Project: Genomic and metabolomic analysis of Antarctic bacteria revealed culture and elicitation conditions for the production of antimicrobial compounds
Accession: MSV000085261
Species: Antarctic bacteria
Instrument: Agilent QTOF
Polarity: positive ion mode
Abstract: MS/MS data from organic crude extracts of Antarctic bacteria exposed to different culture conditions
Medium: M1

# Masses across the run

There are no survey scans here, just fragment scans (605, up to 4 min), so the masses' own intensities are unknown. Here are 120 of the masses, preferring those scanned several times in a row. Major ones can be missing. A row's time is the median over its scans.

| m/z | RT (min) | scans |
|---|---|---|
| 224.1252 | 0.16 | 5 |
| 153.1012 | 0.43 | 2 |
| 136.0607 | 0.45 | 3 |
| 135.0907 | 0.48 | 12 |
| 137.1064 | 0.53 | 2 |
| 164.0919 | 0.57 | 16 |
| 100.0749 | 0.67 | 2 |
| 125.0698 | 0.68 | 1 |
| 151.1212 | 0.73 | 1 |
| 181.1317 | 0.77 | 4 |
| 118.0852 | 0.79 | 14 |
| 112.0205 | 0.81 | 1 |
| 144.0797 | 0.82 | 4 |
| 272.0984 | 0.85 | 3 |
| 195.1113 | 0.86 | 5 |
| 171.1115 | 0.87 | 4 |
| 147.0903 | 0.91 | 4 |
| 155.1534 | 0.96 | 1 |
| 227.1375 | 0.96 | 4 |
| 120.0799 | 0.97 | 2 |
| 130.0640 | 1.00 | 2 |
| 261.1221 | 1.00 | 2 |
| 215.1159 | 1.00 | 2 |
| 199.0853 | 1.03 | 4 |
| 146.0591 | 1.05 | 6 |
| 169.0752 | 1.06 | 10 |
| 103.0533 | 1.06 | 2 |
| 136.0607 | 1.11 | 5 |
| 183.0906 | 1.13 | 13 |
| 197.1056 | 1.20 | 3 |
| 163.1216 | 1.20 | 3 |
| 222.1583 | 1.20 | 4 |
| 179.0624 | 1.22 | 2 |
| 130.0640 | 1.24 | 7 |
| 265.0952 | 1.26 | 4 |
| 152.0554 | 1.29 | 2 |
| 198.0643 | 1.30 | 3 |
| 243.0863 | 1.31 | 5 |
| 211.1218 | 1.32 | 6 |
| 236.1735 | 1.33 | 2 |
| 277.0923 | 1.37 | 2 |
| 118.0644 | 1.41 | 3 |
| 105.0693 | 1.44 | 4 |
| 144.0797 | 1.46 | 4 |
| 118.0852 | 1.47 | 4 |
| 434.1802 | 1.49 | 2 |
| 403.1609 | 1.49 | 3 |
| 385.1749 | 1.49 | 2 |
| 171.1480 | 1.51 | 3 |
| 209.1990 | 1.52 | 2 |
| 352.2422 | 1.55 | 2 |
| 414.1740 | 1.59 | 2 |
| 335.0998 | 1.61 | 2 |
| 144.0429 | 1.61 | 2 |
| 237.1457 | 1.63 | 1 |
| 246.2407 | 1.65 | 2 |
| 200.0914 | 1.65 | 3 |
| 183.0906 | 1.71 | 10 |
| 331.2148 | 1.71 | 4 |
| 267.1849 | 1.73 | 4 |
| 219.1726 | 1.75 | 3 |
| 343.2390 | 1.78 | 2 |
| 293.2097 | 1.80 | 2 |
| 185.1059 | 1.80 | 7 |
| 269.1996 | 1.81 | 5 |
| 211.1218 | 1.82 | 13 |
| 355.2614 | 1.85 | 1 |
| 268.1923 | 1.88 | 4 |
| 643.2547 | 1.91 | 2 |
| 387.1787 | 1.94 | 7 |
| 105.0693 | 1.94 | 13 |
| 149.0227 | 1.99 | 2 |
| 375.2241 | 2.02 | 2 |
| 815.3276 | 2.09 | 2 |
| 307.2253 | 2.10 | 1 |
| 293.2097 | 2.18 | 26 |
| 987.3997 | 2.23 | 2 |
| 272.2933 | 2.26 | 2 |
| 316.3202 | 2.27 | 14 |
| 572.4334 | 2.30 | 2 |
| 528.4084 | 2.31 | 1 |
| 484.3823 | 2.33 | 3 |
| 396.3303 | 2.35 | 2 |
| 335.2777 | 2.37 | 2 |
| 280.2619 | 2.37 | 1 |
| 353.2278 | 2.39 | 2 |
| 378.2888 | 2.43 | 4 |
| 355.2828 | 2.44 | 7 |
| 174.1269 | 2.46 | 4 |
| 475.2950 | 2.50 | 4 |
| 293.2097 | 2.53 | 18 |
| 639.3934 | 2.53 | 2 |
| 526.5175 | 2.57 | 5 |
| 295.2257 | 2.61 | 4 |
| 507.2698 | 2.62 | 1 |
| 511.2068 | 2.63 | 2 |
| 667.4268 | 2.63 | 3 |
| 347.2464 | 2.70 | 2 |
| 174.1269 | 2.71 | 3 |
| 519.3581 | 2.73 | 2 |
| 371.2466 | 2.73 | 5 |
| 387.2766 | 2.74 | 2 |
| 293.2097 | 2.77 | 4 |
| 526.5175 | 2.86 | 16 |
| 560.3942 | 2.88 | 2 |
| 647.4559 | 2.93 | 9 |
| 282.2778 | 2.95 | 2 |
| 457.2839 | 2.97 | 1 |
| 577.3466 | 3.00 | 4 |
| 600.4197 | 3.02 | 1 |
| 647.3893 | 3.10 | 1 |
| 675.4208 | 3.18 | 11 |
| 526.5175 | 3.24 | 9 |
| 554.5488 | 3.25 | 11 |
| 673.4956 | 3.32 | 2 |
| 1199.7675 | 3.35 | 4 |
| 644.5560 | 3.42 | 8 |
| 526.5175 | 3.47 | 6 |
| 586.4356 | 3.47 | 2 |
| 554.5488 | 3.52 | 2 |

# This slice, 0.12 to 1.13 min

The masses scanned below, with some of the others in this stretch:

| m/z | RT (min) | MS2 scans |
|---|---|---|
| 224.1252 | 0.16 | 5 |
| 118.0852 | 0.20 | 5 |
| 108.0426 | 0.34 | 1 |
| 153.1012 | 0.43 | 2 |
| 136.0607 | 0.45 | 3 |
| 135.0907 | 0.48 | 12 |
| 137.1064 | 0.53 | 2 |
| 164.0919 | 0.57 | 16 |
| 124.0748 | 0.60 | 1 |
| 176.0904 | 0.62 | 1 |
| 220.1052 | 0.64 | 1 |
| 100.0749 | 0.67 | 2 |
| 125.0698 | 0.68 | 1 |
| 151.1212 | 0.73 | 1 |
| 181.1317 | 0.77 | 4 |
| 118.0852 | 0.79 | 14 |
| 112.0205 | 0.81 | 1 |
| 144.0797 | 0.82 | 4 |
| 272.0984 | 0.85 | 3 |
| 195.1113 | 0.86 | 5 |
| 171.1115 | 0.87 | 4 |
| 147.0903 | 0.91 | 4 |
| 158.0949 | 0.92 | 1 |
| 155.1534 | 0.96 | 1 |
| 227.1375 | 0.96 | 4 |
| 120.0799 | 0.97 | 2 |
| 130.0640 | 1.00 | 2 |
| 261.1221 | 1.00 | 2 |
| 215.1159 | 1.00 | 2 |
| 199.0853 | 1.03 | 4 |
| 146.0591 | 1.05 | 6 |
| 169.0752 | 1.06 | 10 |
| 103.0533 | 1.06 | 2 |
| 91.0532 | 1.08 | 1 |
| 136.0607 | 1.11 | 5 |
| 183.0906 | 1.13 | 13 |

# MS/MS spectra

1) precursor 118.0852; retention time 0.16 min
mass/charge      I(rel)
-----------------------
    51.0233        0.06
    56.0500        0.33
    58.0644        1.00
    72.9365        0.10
The ion is C5H12NO2+. Estimated probability 0.93.
Fragment ions:
58.0644 = C3H8N+ loss of C2H4O2
56.0500 = C3H6N+ loss of C2H6O2
51.0233 = C4H3+

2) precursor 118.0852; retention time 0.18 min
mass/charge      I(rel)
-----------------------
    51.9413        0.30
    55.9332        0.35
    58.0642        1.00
The ion is C5H12NO2+. Estimated probability 0.97. Likely class: Carboxylic acids and derivatives.
Fragment ions:
58.0642 = C3H8N+ loss of C2H4O2

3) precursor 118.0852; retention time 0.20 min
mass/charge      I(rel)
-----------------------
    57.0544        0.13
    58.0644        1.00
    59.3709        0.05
The ion is C5H12NO2+. A better scan would help confirm this. Estimated probability 0.98.
Fragment ions:
58.0644 = C3H8N+ loss of C2H4O2

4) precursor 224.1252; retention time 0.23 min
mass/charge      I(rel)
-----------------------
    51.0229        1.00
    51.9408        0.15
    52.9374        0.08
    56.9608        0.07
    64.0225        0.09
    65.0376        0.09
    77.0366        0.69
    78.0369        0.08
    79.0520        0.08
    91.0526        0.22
The ion is C12H18NO3+. A better scan would help confirm this. Estimated probability 0.95.
Fragment ions:
91.0526 = C7H7+
65.0376 = C5H5+
51.0229 = C4H3+

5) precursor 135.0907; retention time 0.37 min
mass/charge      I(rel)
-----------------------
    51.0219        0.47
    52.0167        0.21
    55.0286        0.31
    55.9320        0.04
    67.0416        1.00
C8H11N2+; most likely C8H10N2 as [M+H]+. No structure assigned. Estimated probability 0.91.
Fragment ions:
55.0286 = C2H3N2+ loss of C6H8
52.0167 = C3H2N+ loss of C5H9N
51.0219 = C4H3+ loss of C4H8N2
Possible structures for C8H10N2 [M+H]+ (probability):
7-methyl-1H-1,3-diazonine, Cc1cccnc[nH]cc1 (0.14)
1-ethenyl-5-[(Z)-prop-1-enyl]pyrazole, C=Cn1nccc1C=CC (0.06)
5,6,7,8-tetrahydroquinoxaline, c1cnc2c(n1)CCCC2 (0.05)
not listed (0.75)

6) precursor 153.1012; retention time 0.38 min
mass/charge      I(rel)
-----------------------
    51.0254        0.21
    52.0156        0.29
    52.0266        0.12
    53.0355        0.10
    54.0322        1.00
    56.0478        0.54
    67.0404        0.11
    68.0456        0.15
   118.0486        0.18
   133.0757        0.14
C8H13N2O+; most likely C8H12N2O as [M+H]+. No structure assigned. Estimated probability 0.93.
Fragment ions:
56.0478 = C3H6N+ loss of C5H7NO
54.0322 = C3H4N+ loss of C5H9NO

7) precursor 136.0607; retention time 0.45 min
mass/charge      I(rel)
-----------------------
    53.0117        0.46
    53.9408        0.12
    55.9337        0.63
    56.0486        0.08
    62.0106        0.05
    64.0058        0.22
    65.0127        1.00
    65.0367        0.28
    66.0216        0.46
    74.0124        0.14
Ion formula probably C5H6N5+. Estimated probability 0.68.
Fragment ions:
65.0127 = C3HN2+ loss of C2H5N3
53.0117 = C2HN2+ loss of C3H5N3

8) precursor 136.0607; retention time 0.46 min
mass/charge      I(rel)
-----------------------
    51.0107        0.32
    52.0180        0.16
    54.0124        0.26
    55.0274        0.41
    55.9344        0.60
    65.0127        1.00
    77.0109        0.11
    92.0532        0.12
The ion is C5H6N5+. Estimated probability 1.00.
Fragment ions:
65.0127 = C3HN2+ loss of C2H5N3
55.0274 = C2H3N2+ loss of C3H3N3
52.0180 = C3H2N+ loss of C2H4N4

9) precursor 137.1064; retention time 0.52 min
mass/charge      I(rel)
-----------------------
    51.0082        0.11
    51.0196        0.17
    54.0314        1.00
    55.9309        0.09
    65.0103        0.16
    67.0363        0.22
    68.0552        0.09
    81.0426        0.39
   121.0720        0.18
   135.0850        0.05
C8H13N2+; most likely C8H12N2 as [M+H]+. No structure assigned. Much of the strong signal is not assigned to this ion.

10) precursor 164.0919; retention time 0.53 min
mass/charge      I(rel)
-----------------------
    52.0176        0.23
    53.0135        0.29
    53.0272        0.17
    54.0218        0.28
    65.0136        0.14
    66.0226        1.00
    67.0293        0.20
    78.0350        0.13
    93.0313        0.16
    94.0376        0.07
Likely 6-dimethylaminopurine, CN(C)c1ncnc2nc[nH]c12 (C7H9N5, [M+H]+). Estimated probability 0.87.
Fragment ions:
78.0350 = C5H4N+ loss of C2H6N4
67.0293 = C3H3N2+ loss of C4H7N3
65.0136 = C3HN2+ loss of C4H9N3
53.0135 = C2HN2+
52.0176 = C3H2N+
Possible structures for C7H9N5 [M+H]+ (probability):
6-dimethylaminopurine, CN(C)c1ncnc2nc[nH]c12 (0.87)
not listed (0.13)

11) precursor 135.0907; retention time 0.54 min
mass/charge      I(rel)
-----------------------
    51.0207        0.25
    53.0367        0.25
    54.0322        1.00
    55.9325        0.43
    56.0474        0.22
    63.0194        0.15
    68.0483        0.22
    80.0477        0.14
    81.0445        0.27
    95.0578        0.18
The ion is C8H11N2+. A better scan would help confirm this. Much of the strong signal is not assigned to this ion.

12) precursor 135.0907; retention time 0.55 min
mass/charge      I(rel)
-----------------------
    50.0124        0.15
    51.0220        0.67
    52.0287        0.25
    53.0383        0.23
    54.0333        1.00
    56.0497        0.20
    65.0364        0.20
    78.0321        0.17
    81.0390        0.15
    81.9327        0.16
C8H11N2+; most likely C8H10N2 as [M+H]+. No structure assigned. Estimated probability 0.90.
Fragment ions:
78.0321 = C5H4N+ loss of C3H7N
56.0497 = C3H6N+ loss of C5H5N
54.0333 = C3H4N+ loss of C5H7N
53.0383 = C4H5+ loss of C4H6N2
51.0220 = C4H3+ loss of C4H8N2
Possible structures for C8H10N2 [M+H]+ (probability):
2-ethenyl-3,5-dimethylpyrazine, C=Cc1ncc(C)nc1C (0.14)
2-Allyl-6-methylpyrazine, C=CCc1cncc(C)n1 (0.04)
not listed (0.82)

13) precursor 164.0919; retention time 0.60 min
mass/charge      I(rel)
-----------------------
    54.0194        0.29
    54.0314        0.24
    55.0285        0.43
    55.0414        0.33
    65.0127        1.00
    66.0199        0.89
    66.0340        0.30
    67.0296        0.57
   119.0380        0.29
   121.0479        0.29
C7H10N5+; most likely C7H9N5 as [M+H]+. No structure assigned. Estimated probability 0.94.
Fragment ions:
67.0296 = C3H3N2+ loss of C4H7N3
66.0340 = C4H4N+ loss of C3H6N4
65.0127 = C3HN2+ loss of C4H9N3
55.0285 = C2H3N2+
Possible structures for C7H9N5 [M+H]+ (probability):
6-dimethylaminopurine, CN(C)c1ncnc2nc[nH]c12 (0.30)
not listed (0.70)

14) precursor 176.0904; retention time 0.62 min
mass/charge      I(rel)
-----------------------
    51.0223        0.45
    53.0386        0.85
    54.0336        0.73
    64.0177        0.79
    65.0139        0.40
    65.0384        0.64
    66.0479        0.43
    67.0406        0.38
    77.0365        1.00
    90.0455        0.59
Ion formula probably C8H10N5+. A better scan would help confirm this. Estimated probability 0.73.
Fragment ions:
65.0384 = C5H5+
65.0139 = C3HN2+
64.0177 = C4H2N+
54.0336 = C3H4N+
53.0386 = C4H5+
51.0223 = C4H3+

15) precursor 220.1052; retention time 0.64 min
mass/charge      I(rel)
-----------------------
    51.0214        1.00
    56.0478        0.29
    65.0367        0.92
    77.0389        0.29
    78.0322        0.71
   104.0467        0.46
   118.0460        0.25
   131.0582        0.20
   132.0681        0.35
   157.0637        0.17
Fragments with one fitting formula: 77.0389 C6H5+, 56.0478 C3H6N+.

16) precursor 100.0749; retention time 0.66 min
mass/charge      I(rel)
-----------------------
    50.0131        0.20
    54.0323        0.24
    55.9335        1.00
Ion formula probably C5H10NO+. Much of the strong signal is not assigned to this ion.

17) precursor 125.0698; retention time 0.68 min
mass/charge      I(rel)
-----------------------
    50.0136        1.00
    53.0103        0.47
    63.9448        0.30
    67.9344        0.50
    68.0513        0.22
Ion formula probably C6H9N2O+. Much of the strong signal is not assigned to this ion.

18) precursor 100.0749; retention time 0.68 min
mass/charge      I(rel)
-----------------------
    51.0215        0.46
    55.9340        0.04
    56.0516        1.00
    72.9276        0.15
Ion formula probably C5H10NO+. Much of the strong signal is not assigned to this ion.

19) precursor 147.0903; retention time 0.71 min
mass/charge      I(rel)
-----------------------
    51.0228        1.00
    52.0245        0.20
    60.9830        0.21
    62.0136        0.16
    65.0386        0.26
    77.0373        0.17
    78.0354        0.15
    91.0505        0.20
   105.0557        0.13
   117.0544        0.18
C9H11N2+; most likely C9H10N2 as [M+H]+. No structure assigned. Estimated probability 0.75.
Fragment ions:
77.0373 = C6H5+ loss of C3H6N2
65.0386 = C5H5+ loss of C4H6N2
51.0228 = C4H3+ loss of C5H8N2
Possible structures for C9H10N2 [M+H]+ (probability):
Dimethylbenzimidazole, Cc1cc2nc[nH]c2cc1C (0.48)
1,3-Dimethylpyrrolo[1,2-a]pyrazine, Cc1cn2cccc2c(C)n1 (0.06)
3,4-Dimethylpyrrolo[1,2-a]pyrazine, Cc1ncc2cccn2c1C (0.05)
not listed (0.41)

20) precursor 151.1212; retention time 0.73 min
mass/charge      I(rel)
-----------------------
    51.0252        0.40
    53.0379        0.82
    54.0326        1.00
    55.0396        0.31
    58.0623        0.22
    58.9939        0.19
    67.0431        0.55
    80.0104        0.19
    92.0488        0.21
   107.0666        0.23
C9H15N2+; most likely C9H14N2 as [M+H]+. No structure assigned. A better scan would help confirm this. Estimated probability 0.75.
Fragment ions:
92.0488 = C6H6N+ loss of C3H9N
54.0326 = C3H4N+ loss of C6H11N
53.0379 = C4H5+ loss of C5H10N2

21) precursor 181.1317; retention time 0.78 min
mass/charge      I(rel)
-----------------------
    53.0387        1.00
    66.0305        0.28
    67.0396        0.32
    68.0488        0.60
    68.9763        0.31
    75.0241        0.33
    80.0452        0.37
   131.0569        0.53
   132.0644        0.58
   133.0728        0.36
The ion is C10H17N2O+. A better scan would help confirm this. Much of the strong signal is not assigned to this ion.

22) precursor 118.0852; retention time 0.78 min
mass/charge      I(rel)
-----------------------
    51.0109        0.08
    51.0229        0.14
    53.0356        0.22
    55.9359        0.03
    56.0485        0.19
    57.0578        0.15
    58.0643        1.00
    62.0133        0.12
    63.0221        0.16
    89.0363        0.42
The ion is C5H12NO2+. Estimated probability 0.98.
Fragment ions:
58.0643 = C3H8N+ loss of C2H4O2
56.0485 = C3H6N+ loss of C2H6O2
51.0229 = C4H3+

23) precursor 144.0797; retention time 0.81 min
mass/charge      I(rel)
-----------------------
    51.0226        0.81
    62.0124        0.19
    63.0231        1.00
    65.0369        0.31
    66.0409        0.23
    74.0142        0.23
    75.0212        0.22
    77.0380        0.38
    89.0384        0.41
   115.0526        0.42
The ion is C10H10N+. Estimated probability 1.00. Likely class: Quinolines and derivatives.
Fragment ions:
115.0526 = C9H7+ loss of CH3N
89.0384 = C7H5+ loss of C3H5N
77.0380 = C6H5+ loss of C4H5N
65.0369 = C5H5+ loss of C5H5N
63.0231 = C5H3+ loss of C5H7N
51.0226 = C4H3+ loss of C6H7N

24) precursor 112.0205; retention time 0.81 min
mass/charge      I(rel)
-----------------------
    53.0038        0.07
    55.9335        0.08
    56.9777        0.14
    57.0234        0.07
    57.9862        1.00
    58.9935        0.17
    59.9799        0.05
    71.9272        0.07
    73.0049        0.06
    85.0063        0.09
Likely inorganic or metal-containing ion. Estimated probability 0.80.

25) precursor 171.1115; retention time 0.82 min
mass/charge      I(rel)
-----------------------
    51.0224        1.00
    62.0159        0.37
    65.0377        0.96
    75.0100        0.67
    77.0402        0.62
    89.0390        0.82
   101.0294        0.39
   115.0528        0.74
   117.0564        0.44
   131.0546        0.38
Ion formula probably C8H15N2O2+. Estimated probability 0.57.
Fragment ions:
89.0390 = C7H5+
65.0377 = C5H5+
51.0224 = C4H3+

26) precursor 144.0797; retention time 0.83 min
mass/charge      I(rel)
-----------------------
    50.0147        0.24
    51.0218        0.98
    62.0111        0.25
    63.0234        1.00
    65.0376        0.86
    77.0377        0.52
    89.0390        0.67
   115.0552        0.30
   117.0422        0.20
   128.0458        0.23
The ion is C10H10N+. Estimated probability 1.00. Likely class: Quinolines and derivatives.
Fragment ions:
115.0552 = C9H7+ loss of CH3N
89.0390 = C7H5+ loss of C3H5N
77.0377 = C6H5+ loss of C4H5N
65.0376 = C5H5+ loss of C5H5N
63.0234 = C5H3+ loss of C5H7N
51.0218 = C4H3+ loss of C6H7N

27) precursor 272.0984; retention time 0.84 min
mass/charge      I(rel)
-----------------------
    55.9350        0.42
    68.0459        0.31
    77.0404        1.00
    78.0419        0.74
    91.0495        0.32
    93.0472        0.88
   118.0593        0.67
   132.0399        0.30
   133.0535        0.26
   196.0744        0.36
Unassigned.

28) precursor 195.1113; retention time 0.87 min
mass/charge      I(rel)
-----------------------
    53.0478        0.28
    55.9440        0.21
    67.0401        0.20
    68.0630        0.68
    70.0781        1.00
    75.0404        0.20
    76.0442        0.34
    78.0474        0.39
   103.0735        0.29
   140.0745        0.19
C10H15N2O2+; most likely C10H14N2O2 as [M+H]+. No structure assigned. A better scan would help confirm this. Estimated probability 0.78.
Fragment ions:
103.0735 = C5H11O2+ loss of C5H4N2
Possible structures for C10H14N2O2 [M+H]+ (probability):
O=C1C2CCCN2C(=O)C2CCCN12 (0.35)
not listed (0.65)

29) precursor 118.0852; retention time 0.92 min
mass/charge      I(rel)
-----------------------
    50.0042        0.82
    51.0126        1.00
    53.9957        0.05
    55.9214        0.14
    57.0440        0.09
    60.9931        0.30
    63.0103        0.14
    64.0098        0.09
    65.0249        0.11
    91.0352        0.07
The ion is C5H12NO2+. A better scan would help confirm this. Much of the strong signal is not assigned to this ion.

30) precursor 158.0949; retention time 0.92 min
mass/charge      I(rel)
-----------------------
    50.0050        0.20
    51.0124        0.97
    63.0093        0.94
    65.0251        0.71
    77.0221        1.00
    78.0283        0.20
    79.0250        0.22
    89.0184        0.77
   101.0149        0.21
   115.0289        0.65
Unassigned.

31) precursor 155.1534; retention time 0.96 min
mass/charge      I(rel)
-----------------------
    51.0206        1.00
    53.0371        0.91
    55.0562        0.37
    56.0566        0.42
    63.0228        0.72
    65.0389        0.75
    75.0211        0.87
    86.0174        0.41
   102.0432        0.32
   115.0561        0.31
The ion is C9H19N2+. A better scan would help confirm this. Much of the strong signal is not assigned to this ion.

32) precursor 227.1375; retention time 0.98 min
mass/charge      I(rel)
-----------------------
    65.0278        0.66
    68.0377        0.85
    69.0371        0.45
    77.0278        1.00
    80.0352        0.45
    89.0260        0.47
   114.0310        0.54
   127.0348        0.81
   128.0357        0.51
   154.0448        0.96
Ion formula probably C11H19N2O3+. A better scan would help confirm this. Much of the strong signal is not assigned to this ion.

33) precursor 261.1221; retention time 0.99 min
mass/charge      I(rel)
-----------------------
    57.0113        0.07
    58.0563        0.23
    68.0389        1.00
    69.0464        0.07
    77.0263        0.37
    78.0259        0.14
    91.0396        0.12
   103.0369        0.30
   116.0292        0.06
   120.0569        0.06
Ion formula probably C14H17N2O3+. A better scan would help confirm this. Much of the strong signal is not assigned to this ion.

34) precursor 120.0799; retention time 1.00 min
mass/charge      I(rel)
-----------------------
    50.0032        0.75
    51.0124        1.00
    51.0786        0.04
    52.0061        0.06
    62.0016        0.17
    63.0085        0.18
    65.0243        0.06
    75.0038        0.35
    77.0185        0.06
The ion is C8H10N+. Much of the strong signal is not assigned to this ion.

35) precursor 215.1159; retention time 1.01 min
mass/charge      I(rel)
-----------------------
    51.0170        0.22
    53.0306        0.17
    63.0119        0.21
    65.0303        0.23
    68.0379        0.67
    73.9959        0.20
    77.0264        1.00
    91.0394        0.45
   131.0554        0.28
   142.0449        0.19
Ion formula probably C13H15N2O+. A better scan would help confirm this. Much of the strong signal is not assigned to this ion.

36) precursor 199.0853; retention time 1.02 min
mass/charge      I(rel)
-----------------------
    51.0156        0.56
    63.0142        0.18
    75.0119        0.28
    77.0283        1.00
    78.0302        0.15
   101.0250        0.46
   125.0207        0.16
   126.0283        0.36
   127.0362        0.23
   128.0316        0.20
The ion is C12H11N2O+. A better scan would help confirm this. Much of the strong signal is not assigned to this ion.

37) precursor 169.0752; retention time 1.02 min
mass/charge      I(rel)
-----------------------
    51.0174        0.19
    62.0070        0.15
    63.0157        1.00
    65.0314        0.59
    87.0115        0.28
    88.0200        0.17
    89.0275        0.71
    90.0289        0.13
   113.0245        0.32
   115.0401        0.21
The ion is C11H9N2+. A better scan would help confirm this. Much of the strong signal is not assigned to this ion.

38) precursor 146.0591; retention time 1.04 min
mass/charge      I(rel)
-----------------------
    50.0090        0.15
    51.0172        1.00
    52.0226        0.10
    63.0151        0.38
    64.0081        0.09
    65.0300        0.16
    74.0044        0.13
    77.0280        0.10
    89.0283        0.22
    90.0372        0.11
The ion is C9H8NO+. Much of the strong signal is not assigned to this ion.

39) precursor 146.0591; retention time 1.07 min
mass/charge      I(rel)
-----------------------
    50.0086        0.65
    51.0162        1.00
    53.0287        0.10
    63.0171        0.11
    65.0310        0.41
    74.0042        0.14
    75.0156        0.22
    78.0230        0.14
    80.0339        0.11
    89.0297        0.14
The ion is C9H8NO+. Much of the strong signal is not assigned to this ion.

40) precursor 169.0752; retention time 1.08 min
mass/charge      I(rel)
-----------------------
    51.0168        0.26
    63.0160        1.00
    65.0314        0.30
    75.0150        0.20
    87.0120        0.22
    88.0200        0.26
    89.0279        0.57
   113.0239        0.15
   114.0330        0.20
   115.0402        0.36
The ion is C11H9N2+. A better scan would help confirm this. Much of the strong signal is not assigned to this ion.

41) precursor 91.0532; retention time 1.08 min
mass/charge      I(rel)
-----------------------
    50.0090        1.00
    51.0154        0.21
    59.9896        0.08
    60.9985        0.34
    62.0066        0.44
Ion formula probably C7H7+. A better scan would help confirm this. Much of the strong signal is not assigned to this ion.

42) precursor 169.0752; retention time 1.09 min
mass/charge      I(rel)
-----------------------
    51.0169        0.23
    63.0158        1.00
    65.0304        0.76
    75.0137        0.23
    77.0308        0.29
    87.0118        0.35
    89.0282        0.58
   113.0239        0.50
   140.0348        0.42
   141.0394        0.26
The ion is C11H9N2+. A better scan would help confirm this. Much of the strong signal is not assigned to this ion.

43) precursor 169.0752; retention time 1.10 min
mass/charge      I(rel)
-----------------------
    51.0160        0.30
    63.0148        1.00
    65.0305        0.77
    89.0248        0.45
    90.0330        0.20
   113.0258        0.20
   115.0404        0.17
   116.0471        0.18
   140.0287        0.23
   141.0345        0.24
The ion is C11H9N2+. A better scan would help confirm this. Much of the strong signal is not assigned to this ion.

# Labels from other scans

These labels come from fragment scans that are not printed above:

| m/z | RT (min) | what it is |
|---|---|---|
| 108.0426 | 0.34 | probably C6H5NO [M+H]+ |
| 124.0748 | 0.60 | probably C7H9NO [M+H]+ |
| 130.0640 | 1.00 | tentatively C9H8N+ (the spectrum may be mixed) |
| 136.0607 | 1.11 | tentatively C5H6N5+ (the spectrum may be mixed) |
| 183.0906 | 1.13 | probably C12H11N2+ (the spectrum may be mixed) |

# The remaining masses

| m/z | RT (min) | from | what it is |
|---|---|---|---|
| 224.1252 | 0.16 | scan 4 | probably C12H18NO3+ |
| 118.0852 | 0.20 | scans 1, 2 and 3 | C5H12NO2+ |
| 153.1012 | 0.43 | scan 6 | probably C8H12N2O [M+H]+ |
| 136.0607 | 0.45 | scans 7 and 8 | tentatively C5H6N5+ |
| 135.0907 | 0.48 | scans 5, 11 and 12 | probably C8H10N2 [M+H]+ |
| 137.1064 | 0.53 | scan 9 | probably C8H12N2 [M+H]+ (the spectrum may be mixed) |
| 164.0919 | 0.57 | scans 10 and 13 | likely 6-dimethylaminopurine, C7H9N5 [M+H]+ |
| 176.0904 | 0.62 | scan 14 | tentatively C8H10N5+ |
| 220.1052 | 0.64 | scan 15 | no label |
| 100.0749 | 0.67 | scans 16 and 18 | tentatively C5H10NO+ (the spectrum may be mixed) |
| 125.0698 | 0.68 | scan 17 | tentatively C6H9N2O+ (the spectrum may be mixed) |
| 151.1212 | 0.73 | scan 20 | probably C9H14N2 [M+H]+ |
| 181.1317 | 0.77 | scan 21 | probably C10H17N2O+ (the spectrum may be mixed) |
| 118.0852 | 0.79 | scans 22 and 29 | C5H12NO2+ |
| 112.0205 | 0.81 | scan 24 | probably an inorganic or metal-containing ion |
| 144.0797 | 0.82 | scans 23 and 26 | C10H10N+ |
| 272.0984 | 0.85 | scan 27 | no label |
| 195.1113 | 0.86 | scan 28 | probably C10H14N2O2 [M+H]+ |
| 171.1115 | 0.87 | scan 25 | tentatively C8H15N2O2+ |
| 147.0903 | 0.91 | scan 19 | probably C9H10N2 [M+H]+ |
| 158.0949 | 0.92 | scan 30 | no label |
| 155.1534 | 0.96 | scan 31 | probably C9H19N2+ (the spectrum may be mixed) |
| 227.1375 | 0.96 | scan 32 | tentatively C11H19N2O3+ (the spectrum may be mixed) |
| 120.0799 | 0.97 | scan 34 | probably C8H10N+ (the spectrum may be mixed) |
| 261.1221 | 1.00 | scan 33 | tentatively C14H17N2O3+ (the spectrum may be mixed) |
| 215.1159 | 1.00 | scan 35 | tentatively C13H15N2O+ (the spectrum may be mixed) |
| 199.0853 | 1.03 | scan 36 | probably C12H11N2O+ (the spectrum may be mixed) |
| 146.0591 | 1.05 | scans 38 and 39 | probably C9H8NO+ (the spectrum may be mixed) |
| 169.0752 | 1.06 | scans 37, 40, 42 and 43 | probably C11H9N2+ (the spectrum may be mixed) |
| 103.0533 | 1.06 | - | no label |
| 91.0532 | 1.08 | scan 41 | tentatively C7H7+ (the spectrum may be mixed) |